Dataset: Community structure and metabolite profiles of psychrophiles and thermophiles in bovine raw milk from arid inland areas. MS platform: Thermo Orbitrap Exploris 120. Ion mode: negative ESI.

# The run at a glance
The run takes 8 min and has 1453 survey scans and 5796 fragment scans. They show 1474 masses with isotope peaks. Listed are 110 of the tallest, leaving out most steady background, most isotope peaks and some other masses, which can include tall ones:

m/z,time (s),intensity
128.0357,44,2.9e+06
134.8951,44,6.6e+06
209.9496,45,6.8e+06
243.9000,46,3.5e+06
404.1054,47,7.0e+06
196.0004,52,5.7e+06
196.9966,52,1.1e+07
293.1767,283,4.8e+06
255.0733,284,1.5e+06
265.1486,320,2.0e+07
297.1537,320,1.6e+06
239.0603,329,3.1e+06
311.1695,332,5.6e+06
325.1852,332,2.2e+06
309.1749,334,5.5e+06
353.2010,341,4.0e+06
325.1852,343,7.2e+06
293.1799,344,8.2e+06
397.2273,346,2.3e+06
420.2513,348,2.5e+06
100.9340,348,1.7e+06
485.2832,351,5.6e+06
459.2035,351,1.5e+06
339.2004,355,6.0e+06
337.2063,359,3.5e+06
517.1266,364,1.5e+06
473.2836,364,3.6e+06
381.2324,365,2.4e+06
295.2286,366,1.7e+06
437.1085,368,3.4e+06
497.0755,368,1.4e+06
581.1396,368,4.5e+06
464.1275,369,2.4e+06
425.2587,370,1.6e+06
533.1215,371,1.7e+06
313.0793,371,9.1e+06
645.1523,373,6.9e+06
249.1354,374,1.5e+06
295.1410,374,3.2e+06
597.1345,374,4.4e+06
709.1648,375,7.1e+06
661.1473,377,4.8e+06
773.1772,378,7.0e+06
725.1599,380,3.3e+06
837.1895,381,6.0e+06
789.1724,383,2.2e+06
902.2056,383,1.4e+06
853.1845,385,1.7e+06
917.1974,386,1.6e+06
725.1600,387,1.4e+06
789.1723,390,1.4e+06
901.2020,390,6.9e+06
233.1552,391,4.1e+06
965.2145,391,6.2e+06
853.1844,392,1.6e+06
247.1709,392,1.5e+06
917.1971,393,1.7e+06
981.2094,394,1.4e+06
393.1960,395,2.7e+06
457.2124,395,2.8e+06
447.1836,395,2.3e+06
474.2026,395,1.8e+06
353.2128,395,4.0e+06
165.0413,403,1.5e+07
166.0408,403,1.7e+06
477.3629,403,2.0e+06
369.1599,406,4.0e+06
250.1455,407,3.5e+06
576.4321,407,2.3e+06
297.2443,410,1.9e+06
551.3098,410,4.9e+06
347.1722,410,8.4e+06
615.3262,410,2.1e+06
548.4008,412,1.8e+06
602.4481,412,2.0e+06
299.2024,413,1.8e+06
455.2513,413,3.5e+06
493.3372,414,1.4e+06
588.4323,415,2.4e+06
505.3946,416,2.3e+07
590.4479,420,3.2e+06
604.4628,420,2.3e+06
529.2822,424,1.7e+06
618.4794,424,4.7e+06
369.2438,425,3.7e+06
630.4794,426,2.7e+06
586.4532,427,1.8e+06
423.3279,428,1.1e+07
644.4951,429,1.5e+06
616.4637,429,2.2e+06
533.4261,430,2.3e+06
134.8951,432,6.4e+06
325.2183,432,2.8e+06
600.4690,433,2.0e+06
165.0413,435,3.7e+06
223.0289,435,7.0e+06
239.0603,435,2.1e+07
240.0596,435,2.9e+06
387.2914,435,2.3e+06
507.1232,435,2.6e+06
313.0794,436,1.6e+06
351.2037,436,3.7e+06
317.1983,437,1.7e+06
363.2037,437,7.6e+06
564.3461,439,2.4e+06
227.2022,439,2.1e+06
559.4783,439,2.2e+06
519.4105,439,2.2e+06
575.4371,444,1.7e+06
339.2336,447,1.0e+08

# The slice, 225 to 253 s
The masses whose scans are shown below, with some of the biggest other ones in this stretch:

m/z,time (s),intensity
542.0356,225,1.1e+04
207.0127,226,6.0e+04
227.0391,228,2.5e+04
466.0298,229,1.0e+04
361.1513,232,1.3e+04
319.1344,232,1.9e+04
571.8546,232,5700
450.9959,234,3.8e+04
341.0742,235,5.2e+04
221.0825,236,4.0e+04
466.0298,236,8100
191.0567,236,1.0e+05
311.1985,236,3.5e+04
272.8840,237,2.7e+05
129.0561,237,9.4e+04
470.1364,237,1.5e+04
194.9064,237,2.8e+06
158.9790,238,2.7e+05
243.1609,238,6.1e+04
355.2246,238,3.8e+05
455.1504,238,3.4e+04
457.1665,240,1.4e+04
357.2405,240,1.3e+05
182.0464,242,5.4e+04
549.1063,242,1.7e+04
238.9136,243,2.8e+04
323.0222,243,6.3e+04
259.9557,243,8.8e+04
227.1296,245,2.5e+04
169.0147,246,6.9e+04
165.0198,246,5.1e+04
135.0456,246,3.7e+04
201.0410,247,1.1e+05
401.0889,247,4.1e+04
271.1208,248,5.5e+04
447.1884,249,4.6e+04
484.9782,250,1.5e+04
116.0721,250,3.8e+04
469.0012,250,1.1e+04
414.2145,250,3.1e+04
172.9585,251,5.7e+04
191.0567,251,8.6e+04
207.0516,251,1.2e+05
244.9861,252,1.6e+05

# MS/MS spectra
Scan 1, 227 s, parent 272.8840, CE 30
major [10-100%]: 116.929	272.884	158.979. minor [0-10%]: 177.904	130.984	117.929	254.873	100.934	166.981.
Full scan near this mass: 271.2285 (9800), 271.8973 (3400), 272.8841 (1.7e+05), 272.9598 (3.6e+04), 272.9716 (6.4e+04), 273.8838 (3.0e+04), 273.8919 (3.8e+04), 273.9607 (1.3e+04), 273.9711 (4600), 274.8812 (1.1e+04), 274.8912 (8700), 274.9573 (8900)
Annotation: Likely inorganic or metal-containing ion.

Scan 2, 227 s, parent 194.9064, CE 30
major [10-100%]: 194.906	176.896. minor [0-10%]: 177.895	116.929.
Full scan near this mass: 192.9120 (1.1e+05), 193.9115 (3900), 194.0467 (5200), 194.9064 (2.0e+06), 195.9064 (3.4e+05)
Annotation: Likely inorganic or metal-containing ion.

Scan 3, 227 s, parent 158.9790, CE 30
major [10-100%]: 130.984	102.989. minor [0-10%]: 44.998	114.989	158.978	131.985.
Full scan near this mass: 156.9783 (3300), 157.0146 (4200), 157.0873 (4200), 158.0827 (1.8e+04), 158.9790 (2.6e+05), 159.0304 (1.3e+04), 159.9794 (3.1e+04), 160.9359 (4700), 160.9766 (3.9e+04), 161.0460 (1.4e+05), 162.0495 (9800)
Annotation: Reads as magnesium adduct ion (MgC3H3O6-).

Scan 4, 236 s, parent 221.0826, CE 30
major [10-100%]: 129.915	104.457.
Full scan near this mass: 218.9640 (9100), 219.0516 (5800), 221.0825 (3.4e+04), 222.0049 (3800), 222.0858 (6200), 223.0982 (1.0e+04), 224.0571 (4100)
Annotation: Ion formula C12H13O4-; adduct and structure open. A better scan would help confirm this. Much of the strong signal is not assigned to this ion.

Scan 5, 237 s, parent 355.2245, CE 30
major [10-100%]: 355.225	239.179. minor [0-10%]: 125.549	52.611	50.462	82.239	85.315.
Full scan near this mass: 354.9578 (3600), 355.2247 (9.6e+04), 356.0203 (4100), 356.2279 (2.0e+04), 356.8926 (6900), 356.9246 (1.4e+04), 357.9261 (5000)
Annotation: Ion formula C18H31N2O5-; adduct and structure open. A better scan would help confirm this.

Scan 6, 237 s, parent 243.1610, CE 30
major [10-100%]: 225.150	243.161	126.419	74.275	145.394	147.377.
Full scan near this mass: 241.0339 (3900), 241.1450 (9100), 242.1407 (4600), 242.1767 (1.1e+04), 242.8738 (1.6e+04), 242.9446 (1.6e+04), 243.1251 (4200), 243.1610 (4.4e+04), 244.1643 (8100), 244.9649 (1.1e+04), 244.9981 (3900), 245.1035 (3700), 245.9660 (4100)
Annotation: Neutral losses: H2O to 225.150. Ion formula C13H23O4-; adduct and structure open. A better scan would help confirm this.

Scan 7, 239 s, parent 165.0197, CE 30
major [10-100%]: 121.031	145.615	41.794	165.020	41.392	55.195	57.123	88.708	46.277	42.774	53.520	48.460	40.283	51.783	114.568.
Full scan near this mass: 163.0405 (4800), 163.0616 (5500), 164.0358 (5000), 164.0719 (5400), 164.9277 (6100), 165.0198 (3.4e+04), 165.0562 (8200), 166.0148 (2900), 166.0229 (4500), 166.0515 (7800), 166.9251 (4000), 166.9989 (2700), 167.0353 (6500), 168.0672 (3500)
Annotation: Neutral losses: CO2 to 121.031. Ion formula C8H5O4-; adduct and structure open. A better scan would help confirm this. Much of the strong signal is not assigned to this ion.

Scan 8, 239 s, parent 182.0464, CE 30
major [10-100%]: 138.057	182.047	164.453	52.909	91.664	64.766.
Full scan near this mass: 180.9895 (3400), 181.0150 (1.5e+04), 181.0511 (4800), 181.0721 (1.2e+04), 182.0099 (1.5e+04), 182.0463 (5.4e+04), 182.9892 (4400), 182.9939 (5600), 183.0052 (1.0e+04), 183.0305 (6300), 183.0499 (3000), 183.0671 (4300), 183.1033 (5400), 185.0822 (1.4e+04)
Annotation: Neutral losses: CO2 to 138.057. Ion formula C8H8NO4-; adduct and structure open. A better scan would help confirm this.

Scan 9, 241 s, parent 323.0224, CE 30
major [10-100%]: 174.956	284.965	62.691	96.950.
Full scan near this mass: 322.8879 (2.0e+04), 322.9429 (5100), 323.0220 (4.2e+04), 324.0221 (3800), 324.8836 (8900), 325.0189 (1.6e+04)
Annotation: Likely inorganic or metal-containing ion. A better scan would help confirm this.

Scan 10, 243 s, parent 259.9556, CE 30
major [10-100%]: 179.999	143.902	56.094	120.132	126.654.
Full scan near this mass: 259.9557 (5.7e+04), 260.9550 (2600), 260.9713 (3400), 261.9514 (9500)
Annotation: Neutral losses: SO3 to 179.999. Best ion formula, uncertain: C4H8NO6P2S-.

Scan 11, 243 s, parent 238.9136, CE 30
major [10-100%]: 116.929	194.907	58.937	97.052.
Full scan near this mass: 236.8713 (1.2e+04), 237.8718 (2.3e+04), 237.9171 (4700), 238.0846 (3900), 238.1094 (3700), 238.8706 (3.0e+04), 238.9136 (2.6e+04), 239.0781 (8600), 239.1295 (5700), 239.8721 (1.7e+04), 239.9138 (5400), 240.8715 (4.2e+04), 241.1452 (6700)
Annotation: Likely inorganic or metal-containing ion. The spectrum may be mixed.

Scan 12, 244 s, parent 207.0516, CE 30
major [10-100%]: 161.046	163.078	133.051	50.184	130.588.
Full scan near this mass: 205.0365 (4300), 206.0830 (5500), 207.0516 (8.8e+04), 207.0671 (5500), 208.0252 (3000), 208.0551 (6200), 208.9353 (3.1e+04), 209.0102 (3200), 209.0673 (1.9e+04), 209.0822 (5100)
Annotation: Neutral losses: CH2O2 to 161.046, C2H2O3 to 133.051. Ion formula C7H11O7-; adduct and structure open. Much of the strong signal is not assigned to this ion.

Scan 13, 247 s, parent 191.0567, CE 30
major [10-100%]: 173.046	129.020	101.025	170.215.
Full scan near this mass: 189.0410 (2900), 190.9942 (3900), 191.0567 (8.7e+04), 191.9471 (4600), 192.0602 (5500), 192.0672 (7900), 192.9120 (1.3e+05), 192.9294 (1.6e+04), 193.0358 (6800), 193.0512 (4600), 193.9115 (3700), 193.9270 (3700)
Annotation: Ion formula C7H11O6-; adduct and structure open.

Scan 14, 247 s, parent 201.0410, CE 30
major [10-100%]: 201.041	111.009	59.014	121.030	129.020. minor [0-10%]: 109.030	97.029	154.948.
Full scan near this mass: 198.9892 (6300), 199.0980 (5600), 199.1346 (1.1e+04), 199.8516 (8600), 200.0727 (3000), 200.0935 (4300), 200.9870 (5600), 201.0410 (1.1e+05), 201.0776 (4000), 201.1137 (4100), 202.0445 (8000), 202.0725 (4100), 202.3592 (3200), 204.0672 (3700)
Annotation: Fragments: 121.030 C7H5O2-, 111.009 C5H3O3-, 59.014 C2H3O2-. Ion formula C8H9O6-; adduct and structure open.

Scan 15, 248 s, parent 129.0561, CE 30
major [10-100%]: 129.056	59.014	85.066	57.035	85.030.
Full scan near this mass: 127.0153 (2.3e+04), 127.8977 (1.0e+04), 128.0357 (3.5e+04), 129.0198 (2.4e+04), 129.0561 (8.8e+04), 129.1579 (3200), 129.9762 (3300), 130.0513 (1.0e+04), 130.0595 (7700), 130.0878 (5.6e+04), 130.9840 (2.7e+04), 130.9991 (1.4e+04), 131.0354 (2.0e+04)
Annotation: Ion formula C6H9O3-; adduct and structure open.

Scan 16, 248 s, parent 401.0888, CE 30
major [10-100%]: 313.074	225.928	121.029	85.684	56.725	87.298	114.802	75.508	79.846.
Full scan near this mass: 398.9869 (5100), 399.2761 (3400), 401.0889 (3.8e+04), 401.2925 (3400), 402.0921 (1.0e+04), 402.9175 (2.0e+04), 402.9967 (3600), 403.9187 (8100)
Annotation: Best ion formula, uncertain: C20H17O9-. Much of the strong signal is not assigned to this ion.

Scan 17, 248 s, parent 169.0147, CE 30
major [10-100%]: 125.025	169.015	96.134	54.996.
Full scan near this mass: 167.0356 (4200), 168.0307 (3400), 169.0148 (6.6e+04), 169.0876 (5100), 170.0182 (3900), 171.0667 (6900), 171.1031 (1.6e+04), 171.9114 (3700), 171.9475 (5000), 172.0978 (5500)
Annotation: Ion formula C7H5O5-; adduct and structure open.

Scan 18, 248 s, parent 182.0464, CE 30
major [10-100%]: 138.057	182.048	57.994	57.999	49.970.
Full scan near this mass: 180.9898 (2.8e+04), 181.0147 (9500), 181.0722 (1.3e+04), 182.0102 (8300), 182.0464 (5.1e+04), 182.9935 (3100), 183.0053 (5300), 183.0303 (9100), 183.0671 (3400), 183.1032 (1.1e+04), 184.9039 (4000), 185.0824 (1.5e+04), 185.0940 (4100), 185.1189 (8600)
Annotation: Ion C8H8NO4-, likely [M-H]- of C8H9NO4; structure open.

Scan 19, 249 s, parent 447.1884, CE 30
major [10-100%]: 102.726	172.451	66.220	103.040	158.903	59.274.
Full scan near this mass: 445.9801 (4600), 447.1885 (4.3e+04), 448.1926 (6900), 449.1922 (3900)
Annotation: Best ion formula, uncertain: C20H31O11-. A better scan would help confirm this. Much of the strong signal is not assigned to this ion.

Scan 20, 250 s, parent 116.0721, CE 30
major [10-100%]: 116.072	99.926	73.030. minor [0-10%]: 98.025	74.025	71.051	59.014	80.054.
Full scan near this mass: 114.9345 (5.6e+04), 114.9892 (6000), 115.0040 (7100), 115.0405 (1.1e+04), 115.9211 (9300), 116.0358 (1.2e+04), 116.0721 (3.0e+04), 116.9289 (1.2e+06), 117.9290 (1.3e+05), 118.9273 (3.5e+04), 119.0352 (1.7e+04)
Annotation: Neutral losses: C3H6 to 74.025, CH3NO to 71.051. Assigned ions: 74.025 C2H4NO2-, 73.030 C3H5O2-. Ion formula C5H10NO2-; adduct and structure open.

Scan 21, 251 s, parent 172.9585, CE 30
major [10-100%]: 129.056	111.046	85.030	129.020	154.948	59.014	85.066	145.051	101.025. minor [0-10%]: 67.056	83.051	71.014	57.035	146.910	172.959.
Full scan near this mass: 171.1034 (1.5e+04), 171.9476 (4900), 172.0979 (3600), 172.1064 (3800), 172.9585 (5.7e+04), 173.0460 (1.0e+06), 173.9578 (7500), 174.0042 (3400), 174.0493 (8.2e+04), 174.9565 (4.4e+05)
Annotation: No formula scored well. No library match. The spectrum may be mixed.

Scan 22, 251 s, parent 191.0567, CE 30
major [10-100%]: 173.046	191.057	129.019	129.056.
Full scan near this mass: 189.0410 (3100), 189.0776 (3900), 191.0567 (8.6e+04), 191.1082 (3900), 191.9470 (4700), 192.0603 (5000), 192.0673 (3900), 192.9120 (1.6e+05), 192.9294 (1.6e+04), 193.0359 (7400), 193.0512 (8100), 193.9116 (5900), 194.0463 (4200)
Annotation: Fragment formulas: 173.046 C7H9O5-, 129.019 C5H5O4-. Ion formula C7H11O6-; adduct and structure open.

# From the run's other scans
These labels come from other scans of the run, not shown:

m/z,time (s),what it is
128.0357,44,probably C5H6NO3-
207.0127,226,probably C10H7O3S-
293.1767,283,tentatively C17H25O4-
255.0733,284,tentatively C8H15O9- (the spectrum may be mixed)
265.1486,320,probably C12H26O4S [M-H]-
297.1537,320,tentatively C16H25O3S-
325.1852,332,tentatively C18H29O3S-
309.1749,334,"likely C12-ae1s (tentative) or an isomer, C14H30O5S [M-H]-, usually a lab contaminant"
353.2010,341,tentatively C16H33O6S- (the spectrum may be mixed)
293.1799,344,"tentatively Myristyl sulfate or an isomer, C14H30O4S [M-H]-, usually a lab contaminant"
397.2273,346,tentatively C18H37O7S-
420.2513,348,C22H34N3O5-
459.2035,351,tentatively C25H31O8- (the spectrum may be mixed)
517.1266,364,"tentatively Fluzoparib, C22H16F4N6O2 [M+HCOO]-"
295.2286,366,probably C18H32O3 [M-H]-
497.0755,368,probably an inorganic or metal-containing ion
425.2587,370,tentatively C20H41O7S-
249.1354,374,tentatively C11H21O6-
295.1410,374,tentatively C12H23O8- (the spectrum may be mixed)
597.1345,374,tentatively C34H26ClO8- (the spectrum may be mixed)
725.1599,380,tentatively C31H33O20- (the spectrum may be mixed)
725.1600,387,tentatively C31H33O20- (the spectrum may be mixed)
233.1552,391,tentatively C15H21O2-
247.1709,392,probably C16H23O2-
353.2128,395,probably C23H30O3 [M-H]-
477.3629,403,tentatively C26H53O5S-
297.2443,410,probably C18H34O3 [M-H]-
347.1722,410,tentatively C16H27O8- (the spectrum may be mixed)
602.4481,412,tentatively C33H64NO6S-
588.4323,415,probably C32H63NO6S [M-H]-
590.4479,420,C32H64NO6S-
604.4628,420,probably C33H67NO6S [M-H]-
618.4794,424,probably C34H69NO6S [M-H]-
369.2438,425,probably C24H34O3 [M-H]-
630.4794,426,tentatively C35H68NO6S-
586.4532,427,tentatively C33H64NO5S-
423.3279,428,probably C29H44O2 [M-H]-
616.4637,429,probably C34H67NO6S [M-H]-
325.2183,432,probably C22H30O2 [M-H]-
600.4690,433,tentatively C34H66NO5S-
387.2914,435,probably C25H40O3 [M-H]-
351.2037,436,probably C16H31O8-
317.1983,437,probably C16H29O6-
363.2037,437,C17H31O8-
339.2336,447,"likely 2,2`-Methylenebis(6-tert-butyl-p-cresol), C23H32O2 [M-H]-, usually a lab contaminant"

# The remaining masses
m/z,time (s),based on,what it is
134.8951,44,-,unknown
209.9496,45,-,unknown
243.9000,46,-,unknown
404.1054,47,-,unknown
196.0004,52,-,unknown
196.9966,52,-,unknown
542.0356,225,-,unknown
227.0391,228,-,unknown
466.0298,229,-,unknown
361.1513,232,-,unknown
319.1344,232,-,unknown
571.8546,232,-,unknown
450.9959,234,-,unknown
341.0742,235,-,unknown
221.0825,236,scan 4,probably C12H13O4- (the spectrum may be mixed)
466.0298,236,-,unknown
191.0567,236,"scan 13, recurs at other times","C7H11O6- (perhaps background, or a peak's tail)"
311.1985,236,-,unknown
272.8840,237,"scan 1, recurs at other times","probably an inorganic or metal-containing ion (perhaps background, or a peak's tail)"
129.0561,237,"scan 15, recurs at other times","C6H9O3- (perhaps background, or a peak's tail)"
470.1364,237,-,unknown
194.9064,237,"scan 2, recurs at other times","probably an inorganic or metal-containing ion (perhaps background, or a peak's tail)"
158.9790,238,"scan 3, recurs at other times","probably a magnesium adduct ion (perhaps background, or a peak's tail)"
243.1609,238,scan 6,probably C13H23O4-
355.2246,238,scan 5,probably C18H31N2O5-
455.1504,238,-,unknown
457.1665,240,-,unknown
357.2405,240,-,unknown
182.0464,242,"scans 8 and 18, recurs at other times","probably C8H9NO4 [M-H]- (perhaps background, or a peak's tail)"
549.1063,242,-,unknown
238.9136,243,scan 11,probably an inorganic or metal-containing ion
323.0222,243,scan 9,probably an inorganic or metal-containing ion
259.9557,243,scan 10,tentatively C4H8NO6P2S-
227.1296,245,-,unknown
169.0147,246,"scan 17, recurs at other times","C7H5O5- (perhaps background, or a peak's tail)"
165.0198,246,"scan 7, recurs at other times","probably C8H5O4- (the spectrum may be mixed) (perhaps background, or a peak's tail)"
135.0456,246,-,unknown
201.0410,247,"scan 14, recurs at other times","C8H9O6- (perhaps background, or a peak's tail)"
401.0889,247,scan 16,tentatively C20H17O9- (the spectrum may be mixed)
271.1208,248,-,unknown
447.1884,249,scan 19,tentatively C20H31O11- (the spectrum may be mixed)
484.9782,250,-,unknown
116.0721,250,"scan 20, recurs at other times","probably C5H10NO2- (perhaps background, or a peak's tail)"
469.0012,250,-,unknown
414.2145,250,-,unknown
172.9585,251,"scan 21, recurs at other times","unknown (perhaps background, or a peak's tail)"
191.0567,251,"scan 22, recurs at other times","C7H11O6- (perhaps background, or a peak's tail)"
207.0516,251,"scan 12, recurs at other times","probably C7H11O7- (the spectrum may be mixed) (perhaps background, or a peak's tail)"
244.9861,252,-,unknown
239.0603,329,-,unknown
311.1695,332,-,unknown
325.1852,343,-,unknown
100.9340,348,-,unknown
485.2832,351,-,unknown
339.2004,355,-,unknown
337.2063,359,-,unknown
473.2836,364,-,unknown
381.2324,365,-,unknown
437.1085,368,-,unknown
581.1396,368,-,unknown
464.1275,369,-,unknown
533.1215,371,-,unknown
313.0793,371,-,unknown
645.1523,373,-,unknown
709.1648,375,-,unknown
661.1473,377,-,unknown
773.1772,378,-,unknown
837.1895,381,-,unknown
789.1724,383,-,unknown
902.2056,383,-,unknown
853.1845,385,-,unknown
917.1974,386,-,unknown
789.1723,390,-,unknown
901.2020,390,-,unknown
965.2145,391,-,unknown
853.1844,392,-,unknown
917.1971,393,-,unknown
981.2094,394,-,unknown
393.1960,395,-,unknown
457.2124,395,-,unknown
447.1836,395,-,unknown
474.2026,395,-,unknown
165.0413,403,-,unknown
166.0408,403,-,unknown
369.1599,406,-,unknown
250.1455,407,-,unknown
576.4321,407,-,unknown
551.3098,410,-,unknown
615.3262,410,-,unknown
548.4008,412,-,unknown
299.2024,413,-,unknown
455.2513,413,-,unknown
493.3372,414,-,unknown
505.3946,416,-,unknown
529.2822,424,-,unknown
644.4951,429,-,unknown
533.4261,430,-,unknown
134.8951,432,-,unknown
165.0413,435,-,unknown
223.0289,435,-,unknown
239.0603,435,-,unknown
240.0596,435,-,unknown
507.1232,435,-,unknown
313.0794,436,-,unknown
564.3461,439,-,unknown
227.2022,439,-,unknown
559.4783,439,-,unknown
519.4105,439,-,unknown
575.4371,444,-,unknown